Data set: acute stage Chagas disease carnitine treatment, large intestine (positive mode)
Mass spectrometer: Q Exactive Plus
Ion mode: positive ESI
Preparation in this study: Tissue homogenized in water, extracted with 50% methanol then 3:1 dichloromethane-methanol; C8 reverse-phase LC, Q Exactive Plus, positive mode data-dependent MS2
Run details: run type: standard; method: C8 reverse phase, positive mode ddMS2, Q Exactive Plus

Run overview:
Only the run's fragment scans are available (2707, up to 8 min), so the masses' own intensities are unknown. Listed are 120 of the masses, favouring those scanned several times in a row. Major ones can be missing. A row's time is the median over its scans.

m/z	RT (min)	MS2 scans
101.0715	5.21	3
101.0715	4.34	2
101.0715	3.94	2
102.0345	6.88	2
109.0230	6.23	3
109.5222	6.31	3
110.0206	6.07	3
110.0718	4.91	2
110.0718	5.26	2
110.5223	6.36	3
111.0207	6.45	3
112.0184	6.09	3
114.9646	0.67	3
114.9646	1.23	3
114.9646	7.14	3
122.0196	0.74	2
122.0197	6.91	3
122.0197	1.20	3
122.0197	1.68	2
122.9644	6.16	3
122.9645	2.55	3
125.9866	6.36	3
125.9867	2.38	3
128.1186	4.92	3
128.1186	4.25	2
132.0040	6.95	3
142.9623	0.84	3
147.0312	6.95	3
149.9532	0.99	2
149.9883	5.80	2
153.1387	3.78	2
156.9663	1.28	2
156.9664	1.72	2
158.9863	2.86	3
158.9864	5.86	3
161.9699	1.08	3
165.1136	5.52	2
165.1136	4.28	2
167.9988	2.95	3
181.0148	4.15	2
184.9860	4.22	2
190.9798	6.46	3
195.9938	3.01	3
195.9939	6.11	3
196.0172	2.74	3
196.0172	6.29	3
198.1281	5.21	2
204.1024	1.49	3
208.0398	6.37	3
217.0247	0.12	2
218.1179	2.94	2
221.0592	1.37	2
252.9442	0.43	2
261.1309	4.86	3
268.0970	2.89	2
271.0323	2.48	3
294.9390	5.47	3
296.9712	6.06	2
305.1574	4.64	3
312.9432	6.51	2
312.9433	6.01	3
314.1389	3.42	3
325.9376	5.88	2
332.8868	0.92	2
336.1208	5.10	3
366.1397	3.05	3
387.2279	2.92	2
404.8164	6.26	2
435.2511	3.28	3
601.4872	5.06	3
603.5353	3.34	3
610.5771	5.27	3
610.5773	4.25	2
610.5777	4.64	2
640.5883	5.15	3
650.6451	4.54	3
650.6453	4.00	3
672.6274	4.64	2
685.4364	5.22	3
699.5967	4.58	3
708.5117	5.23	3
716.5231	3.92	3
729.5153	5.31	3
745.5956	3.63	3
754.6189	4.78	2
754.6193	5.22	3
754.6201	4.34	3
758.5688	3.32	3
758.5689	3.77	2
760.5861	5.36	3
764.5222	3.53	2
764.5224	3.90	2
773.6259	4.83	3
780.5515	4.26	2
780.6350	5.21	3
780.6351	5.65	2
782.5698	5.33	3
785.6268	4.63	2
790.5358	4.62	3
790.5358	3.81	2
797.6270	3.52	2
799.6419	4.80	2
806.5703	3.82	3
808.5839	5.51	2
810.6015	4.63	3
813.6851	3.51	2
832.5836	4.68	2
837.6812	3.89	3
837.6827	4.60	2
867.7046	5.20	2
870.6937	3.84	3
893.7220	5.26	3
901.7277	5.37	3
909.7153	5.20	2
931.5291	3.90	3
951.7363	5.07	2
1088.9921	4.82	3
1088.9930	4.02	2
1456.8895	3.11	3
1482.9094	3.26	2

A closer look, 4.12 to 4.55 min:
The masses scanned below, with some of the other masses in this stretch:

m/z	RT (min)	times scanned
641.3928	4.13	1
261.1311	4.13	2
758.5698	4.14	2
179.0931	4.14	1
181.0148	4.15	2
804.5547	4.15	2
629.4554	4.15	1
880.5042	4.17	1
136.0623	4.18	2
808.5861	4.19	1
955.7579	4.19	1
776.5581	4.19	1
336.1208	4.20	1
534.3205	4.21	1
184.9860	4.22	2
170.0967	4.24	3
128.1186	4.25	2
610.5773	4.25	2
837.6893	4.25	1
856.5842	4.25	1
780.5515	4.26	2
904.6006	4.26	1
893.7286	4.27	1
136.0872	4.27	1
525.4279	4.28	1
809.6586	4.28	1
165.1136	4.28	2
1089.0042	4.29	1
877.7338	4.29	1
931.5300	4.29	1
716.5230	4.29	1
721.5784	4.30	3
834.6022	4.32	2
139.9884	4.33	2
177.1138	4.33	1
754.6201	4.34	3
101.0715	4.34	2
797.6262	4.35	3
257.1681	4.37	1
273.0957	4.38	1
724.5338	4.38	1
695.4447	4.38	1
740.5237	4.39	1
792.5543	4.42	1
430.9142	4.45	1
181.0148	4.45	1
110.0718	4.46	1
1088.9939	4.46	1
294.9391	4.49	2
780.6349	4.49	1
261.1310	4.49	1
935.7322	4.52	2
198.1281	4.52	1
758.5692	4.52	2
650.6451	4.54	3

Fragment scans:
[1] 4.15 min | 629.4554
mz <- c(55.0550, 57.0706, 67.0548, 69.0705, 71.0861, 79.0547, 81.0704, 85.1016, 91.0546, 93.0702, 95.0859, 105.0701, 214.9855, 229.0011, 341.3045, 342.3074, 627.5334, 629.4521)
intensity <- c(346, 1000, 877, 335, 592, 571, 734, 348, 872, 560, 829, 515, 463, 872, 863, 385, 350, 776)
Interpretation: Fragments with one fitting formula: 105.0701 C8H9+, 95.0859 C7H11+, 93.0702 C7H9+, 91.0546 C7H7+, 85.1016 C6H13+, 81.0704 C6H9+, 79.0547 C6H7+, 71.0861 C5H11+, 69.0705 C5H9+, 67.0548 C5H7+.

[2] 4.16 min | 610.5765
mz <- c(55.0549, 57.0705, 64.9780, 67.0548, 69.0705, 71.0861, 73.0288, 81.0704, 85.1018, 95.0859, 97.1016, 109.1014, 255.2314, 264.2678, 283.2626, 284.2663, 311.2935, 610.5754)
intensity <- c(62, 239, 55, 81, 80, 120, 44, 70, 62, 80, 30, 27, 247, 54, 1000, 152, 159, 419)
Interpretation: The ion is C38H76NO4+.
Peaks: m/z 610.5754 C38H76NO4+ (precursor); m/z 283.2626 C18H35O2+; m/z 255.2314 C16H31O2+; m/z 95.0859 C7H11+; m/z 85.1018 C6H13+; m/z 81.0704 C6H9+; m/z 73.0288 C3H5O2+; m/z 71.0861 C5H11+; m/z 69.0705 C5H9+; m/z 67.0548 C5H7+; m/z 57.0705 C4H9+; m/z 55.0549 C4H7+

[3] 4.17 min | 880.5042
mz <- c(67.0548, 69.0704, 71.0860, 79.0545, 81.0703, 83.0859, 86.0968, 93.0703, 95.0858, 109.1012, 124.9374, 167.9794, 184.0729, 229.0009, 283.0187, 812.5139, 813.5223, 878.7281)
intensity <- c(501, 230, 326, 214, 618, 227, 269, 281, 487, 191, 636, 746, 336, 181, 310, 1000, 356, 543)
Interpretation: Fragments with one fitting formula: 109.1012 C8H13+, 95.0858 C7H11+, 93.0703 C7H9+, 86.0968 C5H12N+, 83.0859 C6H11+, 81.0703 C6H9+, 79.0545 C6H7+, 71.0860 C5H11+, 69.0704 C5H9+, 67.0548 C5H7+.

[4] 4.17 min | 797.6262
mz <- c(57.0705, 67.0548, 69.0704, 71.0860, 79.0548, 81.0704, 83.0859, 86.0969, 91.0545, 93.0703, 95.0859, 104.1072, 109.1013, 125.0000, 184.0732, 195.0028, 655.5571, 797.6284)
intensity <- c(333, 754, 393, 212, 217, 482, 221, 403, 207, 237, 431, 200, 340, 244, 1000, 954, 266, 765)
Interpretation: Fragments with one fitting formula: 109.1013 C8H13+, 104.1072 C5H14NO+, 95.0859 C7H11+, 93.0703 C7H9+, 91.0545 C7H7+, 86.0969 C5H12N+, 83.0859 C6H11+, 81.0704 C6H9+, 79.0548 C6H7+, 71.0860 C5H11+, 69.0704 C5H9+, 67.0548 C5H7+, 57.0705 C4H9+.

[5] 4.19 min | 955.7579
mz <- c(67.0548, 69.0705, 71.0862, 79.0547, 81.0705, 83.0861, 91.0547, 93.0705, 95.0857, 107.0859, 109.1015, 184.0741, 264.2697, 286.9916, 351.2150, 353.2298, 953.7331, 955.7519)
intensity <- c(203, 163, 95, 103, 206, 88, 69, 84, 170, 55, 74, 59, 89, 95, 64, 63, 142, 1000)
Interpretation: Fragments with one fitting formula: 109.1015 C8H13+, 107.0859 C8H11+, 95.0857 C7H11+, 93.0705 C7H9+, 91.0547 C7H7+, 83.0861 C6H11+, 81.0705 C6H9+, 79.0547 C6H7+, 71.0862 C5H11+, 69.0705 C5H9+, 67.0548 C5H7+.

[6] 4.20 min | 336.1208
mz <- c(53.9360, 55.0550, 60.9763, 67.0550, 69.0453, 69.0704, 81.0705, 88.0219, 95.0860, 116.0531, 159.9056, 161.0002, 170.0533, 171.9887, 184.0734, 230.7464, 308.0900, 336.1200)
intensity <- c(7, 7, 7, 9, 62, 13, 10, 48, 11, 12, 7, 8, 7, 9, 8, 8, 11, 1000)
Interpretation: Mass differences fit C2H4 to 308.0900. Fragments with one fitting formula: 95.0860 C7H11+, 81.0705 C6H9+, 69.0704 C5H9+, 69.0453 C3H5N2+.

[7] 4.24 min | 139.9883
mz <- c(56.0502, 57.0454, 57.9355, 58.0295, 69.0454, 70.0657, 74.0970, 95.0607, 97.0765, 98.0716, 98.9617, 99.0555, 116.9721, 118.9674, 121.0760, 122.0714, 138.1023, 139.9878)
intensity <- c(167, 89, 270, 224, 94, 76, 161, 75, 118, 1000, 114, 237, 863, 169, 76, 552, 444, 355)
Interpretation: No annotation.

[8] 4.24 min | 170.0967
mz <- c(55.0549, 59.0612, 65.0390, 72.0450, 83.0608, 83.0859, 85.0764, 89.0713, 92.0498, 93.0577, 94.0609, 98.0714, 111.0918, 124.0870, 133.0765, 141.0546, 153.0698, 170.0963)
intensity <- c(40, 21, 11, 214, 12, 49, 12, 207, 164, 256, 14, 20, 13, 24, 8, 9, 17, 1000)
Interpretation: The ion is C12H12N+.

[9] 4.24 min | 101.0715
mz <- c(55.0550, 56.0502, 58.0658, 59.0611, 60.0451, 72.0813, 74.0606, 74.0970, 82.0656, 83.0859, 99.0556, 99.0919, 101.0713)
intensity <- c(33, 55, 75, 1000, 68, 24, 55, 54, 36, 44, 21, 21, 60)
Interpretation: Ion C4H9N2O+, likely [M+H]+ of C4H8N2O; structure open. Class: Carboxylic acids and derivatives.
Structure candidates for C4H8N2O [M+H]+, most likely first: CC(=O)N(C)C=N (in silico) (20%); not listed (80%)
Peaks: m/z 101.0713 C4H9N2O+ (precursor); m/z 74.0606 C3H8NO+ (HCN lost); m/z 60.0451 C2H6NO+ (C2H3N lost); m/z 59.0611 C2H7N2+ (C2H2O lost); m/z 58.0658 C3H8N+ (HNCO lost); m/z 56.0502 C3H6N+ (CH3NO lost)

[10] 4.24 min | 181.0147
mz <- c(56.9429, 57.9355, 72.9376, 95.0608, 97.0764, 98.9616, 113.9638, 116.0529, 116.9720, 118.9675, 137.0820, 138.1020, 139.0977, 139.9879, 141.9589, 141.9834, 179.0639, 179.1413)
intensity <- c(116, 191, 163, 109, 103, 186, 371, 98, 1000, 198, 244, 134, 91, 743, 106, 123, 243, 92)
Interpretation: Likely inorganic or metal-containing ion. This scan alone may not settle the call.

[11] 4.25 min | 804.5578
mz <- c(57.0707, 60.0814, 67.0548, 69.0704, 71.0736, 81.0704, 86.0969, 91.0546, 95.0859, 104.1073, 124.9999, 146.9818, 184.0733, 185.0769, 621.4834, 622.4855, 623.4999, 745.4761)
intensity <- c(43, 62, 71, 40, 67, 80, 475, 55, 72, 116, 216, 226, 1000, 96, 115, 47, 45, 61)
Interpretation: A weak lead: PC 38:7, C46H78NO8P, [M+H]+. This scan alone may not settle the call.
Peaks: m/z 623.4999 C34H72O7P+; m/z 184.0733 C5H15NO4P+; m/z 124.9999 C2H6O4P+; m/z 104.1073 C5H14NO+; m/z 95.0859 C7H11+; m/z 91.0546 C7H7+; m/z 86.0969 C5H12N+; m/z 81.0704 C6H9+; m/z 67.0548 C5H7+; m/z 60.0814 C3H10N+; m/z 57.0707 C4H9+

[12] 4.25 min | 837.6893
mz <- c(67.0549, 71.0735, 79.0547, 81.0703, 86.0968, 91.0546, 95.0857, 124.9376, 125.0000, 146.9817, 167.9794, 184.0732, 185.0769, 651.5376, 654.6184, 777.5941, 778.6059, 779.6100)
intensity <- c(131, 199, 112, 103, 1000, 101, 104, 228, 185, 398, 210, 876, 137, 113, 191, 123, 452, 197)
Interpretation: Fragments with one fitting formula: 95.0857 C7H11+, 91.0546 C7H7+, 86.0968 C5H12N+, 81.0703 C6H9+, 79.0547 C6H7+, 67.0549 C5H7+.

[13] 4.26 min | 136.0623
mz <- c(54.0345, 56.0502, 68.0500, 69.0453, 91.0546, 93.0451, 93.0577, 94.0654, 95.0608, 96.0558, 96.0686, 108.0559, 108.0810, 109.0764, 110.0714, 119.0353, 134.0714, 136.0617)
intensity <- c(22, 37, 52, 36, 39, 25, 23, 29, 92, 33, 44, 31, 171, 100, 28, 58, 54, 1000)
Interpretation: The ion is C5H6N5+.

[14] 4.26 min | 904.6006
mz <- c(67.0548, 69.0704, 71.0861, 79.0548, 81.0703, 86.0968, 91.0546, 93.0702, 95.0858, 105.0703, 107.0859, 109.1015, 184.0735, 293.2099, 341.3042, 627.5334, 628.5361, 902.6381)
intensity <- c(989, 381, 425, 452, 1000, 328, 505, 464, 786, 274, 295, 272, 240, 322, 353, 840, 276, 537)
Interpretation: Fragments with one fitting formula: 109.1015 C8H13+, 107.0859 C8H11+, 105.0703 C8H9+, 95.0858 C7H11+, 93.0702 C7H9+, 91.0546 C7H7+, 86.0968 C5H12N+, 81.0703 C6H9+, 79.0548 C6H7+, 71.0861 C5H11+, 69.0704 C5H9+, 67.0548 C5H7+.

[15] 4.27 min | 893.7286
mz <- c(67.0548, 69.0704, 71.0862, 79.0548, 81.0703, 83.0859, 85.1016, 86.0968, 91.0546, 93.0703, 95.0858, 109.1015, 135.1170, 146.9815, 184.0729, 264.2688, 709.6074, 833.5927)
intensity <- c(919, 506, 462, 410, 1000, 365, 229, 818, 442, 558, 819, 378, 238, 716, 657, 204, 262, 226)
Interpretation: Fragments with one fitting formula: 135.1170 C10H15+, 109.1015 C8H13+, 95.0858 C7H11+, 93.0703 C7H9+, 91.0546 C7H7+, 86.0968 C5H12N+, 85.1016 C6H13+, 83.0859 C6H11+, 81.0703 C6H9+, 79.0548 C6H7+, 69.0704 C5H9+, 67.0548 C5H7+.

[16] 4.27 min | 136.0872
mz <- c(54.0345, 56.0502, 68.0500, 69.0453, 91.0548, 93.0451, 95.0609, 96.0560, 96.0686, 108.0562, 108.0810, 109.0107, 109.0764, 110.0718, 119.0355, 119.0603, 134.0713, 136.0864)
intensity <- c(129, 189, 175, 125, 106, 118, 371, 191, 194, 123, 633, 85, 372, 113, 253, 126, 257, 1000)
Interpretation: The ion is C7H10N3+.
Peaks: m/z 136.0864 C7H10N3+ (precursor); m/z 119.0603 C7H7N2+ (NH3 lost); m/z 110.0718 C5H8N3+ (C2H2 lost); m/z 109.0764 C6H9N2+ (HCN lost); m/z 108.0562 C5H6N3+ (C2H4 lost); m/z 96.0560 C4H6N3+ (C3H4 lost); m/z 95.0609 C5H7N2+ (C2H3N lost); m/z 93.0451 C5H5N2+ (C2H5N lost); m/z 69.0453 C3H5N2+ (C4H5N lost); m/z 68.0500 C4H6N+ (C3H4N2 lost); m/z 56.0502 C3H6N+ (C4H4N2 lost); m/z 54.0345 C3H4N+ (C4H6N2 lost)

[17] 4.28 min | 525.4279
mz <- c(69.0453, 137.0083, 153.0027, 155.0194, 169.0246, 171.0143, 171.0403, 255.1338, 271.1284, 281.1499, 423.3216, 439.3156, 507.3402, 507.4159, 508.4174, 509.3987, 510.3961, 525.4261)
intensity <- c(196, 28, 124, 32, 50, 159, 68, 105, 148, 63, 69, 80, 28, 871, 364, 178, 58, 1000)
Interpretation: Fragments with one fitting formula: 171.0403 C6H7N2O4+, 169.0246 C6H5N2O4+, 69.0453 C3H5N2+.

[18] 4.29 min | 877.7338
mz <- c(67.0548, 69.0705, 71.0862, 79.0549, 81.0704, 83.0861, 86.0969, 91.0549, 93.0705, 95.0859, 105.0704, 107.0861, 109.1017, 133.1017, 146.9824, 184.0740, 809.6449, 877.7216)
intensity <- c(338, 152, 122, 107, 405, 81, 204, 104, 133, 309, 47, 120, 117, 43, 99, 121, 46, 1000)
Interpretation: Fragments with one fitting formula: 133.1017 C10H13+, 109.1017 C8H13+, 107.0861 C8H11+, 105.0704 C8H9+, 95.0859 C7H11+, 93.0705 C7H9+, 91.0549 C7H7+, 86.0969 C5H12N+, 83.0861 C6H11+, 81.0704 C6H9+, 79.0549 C6H7+, 71.0862 C5H11+, 69.0705 C5H9+, 67.0548 C5H7+.

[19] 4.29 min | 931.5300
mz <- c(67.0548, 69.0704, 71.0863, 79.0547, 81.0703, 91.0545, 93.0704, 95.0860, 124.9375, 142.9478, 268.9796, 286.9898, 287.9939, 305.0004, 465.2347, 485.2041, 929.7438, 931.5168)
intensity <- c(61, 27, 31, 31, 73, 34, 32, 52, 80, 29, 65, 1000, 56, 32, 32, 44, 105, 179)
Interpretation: Fragments with one fitting formula: 95.0860 C7H11+, 81.0703 C6H9+, 67.0548 C5H7+.

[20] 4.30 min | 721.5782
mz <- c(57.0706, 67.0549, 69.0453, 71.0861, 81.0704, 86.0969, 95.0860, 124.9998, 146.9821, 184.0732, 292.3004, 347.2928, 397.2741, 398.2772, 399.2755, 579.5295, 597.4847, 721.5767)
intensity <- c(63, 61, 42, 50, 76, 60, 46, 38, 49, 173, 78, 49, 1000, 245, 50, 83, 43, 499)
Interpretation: Fragments with one fitting formula: 86.0969 C5H12N+, 81.0704 C6H9+, 67.0549 C5H7+.

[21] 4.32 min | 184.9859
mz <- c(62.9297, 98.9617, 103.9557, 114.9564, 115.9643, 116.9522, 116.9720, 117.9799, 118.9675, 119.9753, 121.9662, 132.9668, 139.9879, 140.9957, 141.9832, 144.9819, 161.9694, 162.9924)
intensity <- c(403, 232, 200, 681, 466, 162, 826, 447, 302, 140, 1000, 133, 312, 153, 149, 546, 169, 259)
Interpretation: Likely inorganic or metal-containing ion.

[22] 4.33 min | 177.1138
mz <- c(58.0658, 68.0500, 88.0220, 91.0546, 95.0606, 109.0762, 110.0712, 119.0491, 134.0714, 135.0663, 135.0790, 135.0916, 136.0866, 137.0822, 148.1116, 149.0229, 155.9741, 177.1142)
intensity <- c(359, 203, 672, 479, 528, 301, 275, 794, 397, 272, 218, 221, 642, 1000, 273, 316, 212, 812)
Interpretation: The ion is C9H13N4+.
Peaks: m/z 177.1142 C9H13N4+ (precursor); m/z 137.0822 C6H9N4+ (C3H4 lost); m/z 136.0866 C7H10N3+ (C2H3N lost); m/z 135.0916 C8H11N2+ (CH2N2 lost); m/z 135.0790 C7H9N3+•; m/z 135.0663 C6H7N4+ (C3H6 lost); m/z 134.0714 C7H8N3+ (C2H5N lost); m/z 110.0712 C5H8N3+ (C4H5N lost); m/z 109.0762 C6H9N2+ (C3H4N2 lost); m/z 95.0606 C5H7N2+ (C4H6N2 lost); m/z 91.0546 C7H7+ (C2H6N4 lost); m/z 68.0500 C4H6N+; m/z 58.0658 C3H8N+

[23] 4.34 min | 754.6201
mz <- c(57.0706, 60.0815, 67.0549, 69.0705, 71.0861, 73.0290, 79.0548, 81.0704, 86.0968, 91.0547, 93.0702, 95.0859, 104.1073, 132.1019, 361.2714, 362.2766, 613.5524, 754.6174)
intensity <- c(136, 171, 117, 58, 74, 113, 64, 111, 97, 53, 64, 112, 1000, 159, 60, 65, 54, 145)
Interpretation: Best ion formula, uncertain: C44H84NO8+.
Peaks: m/z 754.6174 C44H84NO8+ (precursor); m/z 132.1019 C6H14NO2+; m/z 104.1073 C5H14NO+; m/z 95.0859 C7H11+; m/z 93.0702 C7H9+; m/z 91.0547 C7H7+; m/z 86.0968 C5H12N+; m/z 81.0704 C6H9+; m/z 79.0548 C6H7+; m/z 73.0290 C3H5O2+; m/z 71.0861 C5H11+; m/z 69.0705 C5H9+; m/z 67.0549 C5H7+; m/z 60.0815 C3H10N+; m/z 57.0706 C4H9+

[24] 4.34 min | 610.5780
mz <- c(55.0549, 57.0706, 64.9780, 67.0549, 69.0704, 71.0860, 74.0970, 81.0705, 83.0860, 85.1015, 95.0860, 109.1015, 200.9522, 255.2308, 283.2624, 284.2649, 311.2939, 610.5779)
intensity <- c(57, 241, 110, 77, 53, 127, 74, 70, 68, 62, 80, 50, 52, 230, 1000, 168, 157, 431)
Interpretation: The ion is C38H76NO4+.

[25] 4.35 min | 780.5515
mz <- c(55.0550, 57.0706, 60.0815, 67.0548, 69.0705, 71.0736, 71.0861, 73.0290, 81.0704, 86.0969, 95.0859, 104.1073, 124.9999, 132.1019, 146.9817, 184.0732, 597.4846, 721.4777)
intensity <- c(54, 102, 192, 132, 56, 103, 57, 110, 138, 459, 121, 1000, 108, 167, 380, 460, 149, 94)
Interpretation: Likely the lipid PC 34:2 (C42H80NO8P, [M+Na]+). This ion alone may not settle the call.
Peaks: m/z 721.4777 C39H71NaO8P+ (C3H9N lost); m/z 146.9817 C2H5NaO4P+; m/z 132.1019 C6H14NO2+; m/z 104.1073 C5H14NO+; m/z 95.0859 C7H11+; m/z 86.0969 C5H12N+; m/z 81.0704 C6H9+; m/z 73.0290 C3H5O2+; m/z 71.0861 C5H11+; m/z 69.0705 C5H9+; m/z 67.0548 C5H7+; m/z 60.0815 C3H10N+; m/z 57.0706 C4H9+; m/z 55.0550 C4H7+

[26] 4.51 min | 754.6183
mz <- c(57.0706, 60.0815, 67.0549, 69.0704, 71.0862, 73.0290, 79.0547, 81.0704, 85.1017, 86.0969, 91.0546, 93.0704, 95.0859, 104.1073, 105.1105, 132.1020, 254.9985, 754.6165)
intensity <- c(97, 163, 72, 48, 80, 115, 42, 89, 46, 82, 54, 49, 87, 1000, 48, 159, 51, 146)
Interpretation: Best ion formula, uncertain: C44H84NO8+.
Peaks: m/z 754.6165 C44H84NO8+ (precursor); m/z 132.1020 C6H14NO2+; m/z 104.1073 C5H14NO+; m/z 95.0859 C7H11+; m/z 93.0704 C7H9+; m/z 91.0546 C7H7+; m/z 86.0969 C5H12N+; m/z 85.1017 C6H13+; m/z 81.0704 C6H9+; m/z 79.0547 C6H7+; m/z 73.0290 C3H5O2+; m/z 71.0862 C5H11+; m/z 69.0704 C5H9+; m/z 67.0549 C5H7+; m/z 60.0815 C3H10N+; m/z 57.0706 C4H9+

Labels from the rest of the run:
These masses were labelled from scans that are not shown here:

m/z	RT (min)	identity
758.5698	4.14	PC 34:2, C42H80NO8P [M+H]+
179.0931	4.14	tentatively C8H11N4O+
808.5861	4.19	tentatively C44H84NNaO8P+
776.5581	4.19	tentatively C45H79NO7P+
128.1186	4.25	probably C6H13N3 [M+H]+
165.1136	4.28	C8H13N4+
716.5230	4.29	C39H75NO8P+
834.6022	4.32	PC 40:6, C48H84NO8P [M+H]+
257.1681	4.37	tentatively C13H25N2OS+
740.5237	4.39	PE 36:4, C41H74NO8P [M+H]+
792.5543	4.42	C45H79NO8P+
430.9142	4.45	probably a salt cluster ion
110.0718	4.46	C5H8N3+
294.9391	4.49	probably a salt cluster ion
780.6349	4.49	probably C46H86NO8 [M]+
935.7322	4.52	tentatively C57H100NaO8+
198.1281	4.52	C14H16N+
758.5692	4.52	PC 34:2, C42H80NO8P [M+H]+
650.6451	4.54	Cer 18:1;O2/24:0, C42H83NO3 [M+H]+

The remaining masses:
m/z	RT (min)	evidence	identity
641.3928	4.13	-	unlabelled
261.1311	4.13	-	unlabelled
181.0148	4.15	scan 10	probably an inorganic or metal-containing ion
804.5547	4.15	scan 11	tentatively PC 38:7, C46H78NO8P [M+H]+
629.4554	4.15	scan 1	unlabelled
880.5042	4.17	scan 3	unlabelled
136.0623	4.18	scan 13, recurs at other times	probably C5H6N5+ (perhaps background, or a peak's tail)
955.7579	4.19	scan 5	unlabelled
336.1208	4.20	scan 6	unlabelled
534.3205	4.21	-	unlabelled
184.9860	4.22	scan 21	probably an inorganic or metal-containing ion
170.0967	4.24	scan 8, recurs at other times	probably C12H12N+ (perhaps background, or a peak's tail)
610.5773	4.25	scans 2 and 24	C38H76NO4+
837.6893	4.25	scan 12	unlabelled
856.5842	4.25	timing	probably [M+Na]+ of the molecule that gives 834.6022 (PC 40:6)
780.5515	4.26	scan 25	likely PC 34:2, C42H80NO8P [M+Na]+
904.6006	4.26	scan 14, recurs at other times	unlabelled (perhaps background, or a peak's tail)
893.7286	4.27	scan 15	unlabelled
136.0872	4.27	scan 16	C7H10N3+
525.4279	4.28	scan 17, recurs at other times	unlabelled (perhaps background, or a peak's tail)
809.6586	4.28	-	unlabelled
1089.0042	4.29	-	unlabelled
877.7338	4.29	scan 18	unlabelled
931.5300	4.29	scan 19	unlabelled
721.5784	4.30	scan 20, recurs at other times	unlabelled (perhaps background, or a peak's tail)
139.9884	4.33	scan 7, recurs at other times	unlabelled (perhaps background, or a peak's tail)
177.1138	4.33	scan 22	C9H13N4+
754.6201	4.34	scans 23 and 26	tentatively C44H84NO8+
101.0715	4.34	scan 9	probably C4H8N2O [M+H]+
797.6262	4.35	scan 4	unlabelled
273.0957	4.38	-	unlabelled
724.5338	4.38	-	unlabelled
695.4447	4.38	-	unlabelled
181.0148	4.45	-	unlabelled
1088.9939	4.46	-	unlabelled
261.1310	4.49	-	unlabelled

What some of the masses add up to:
- At 4.32 min, 2 masses probably come from one molecule, PC 40:6 (C48H84NO8P): 834.6022 [M+H]+ and 856.5842 [M+Na]+.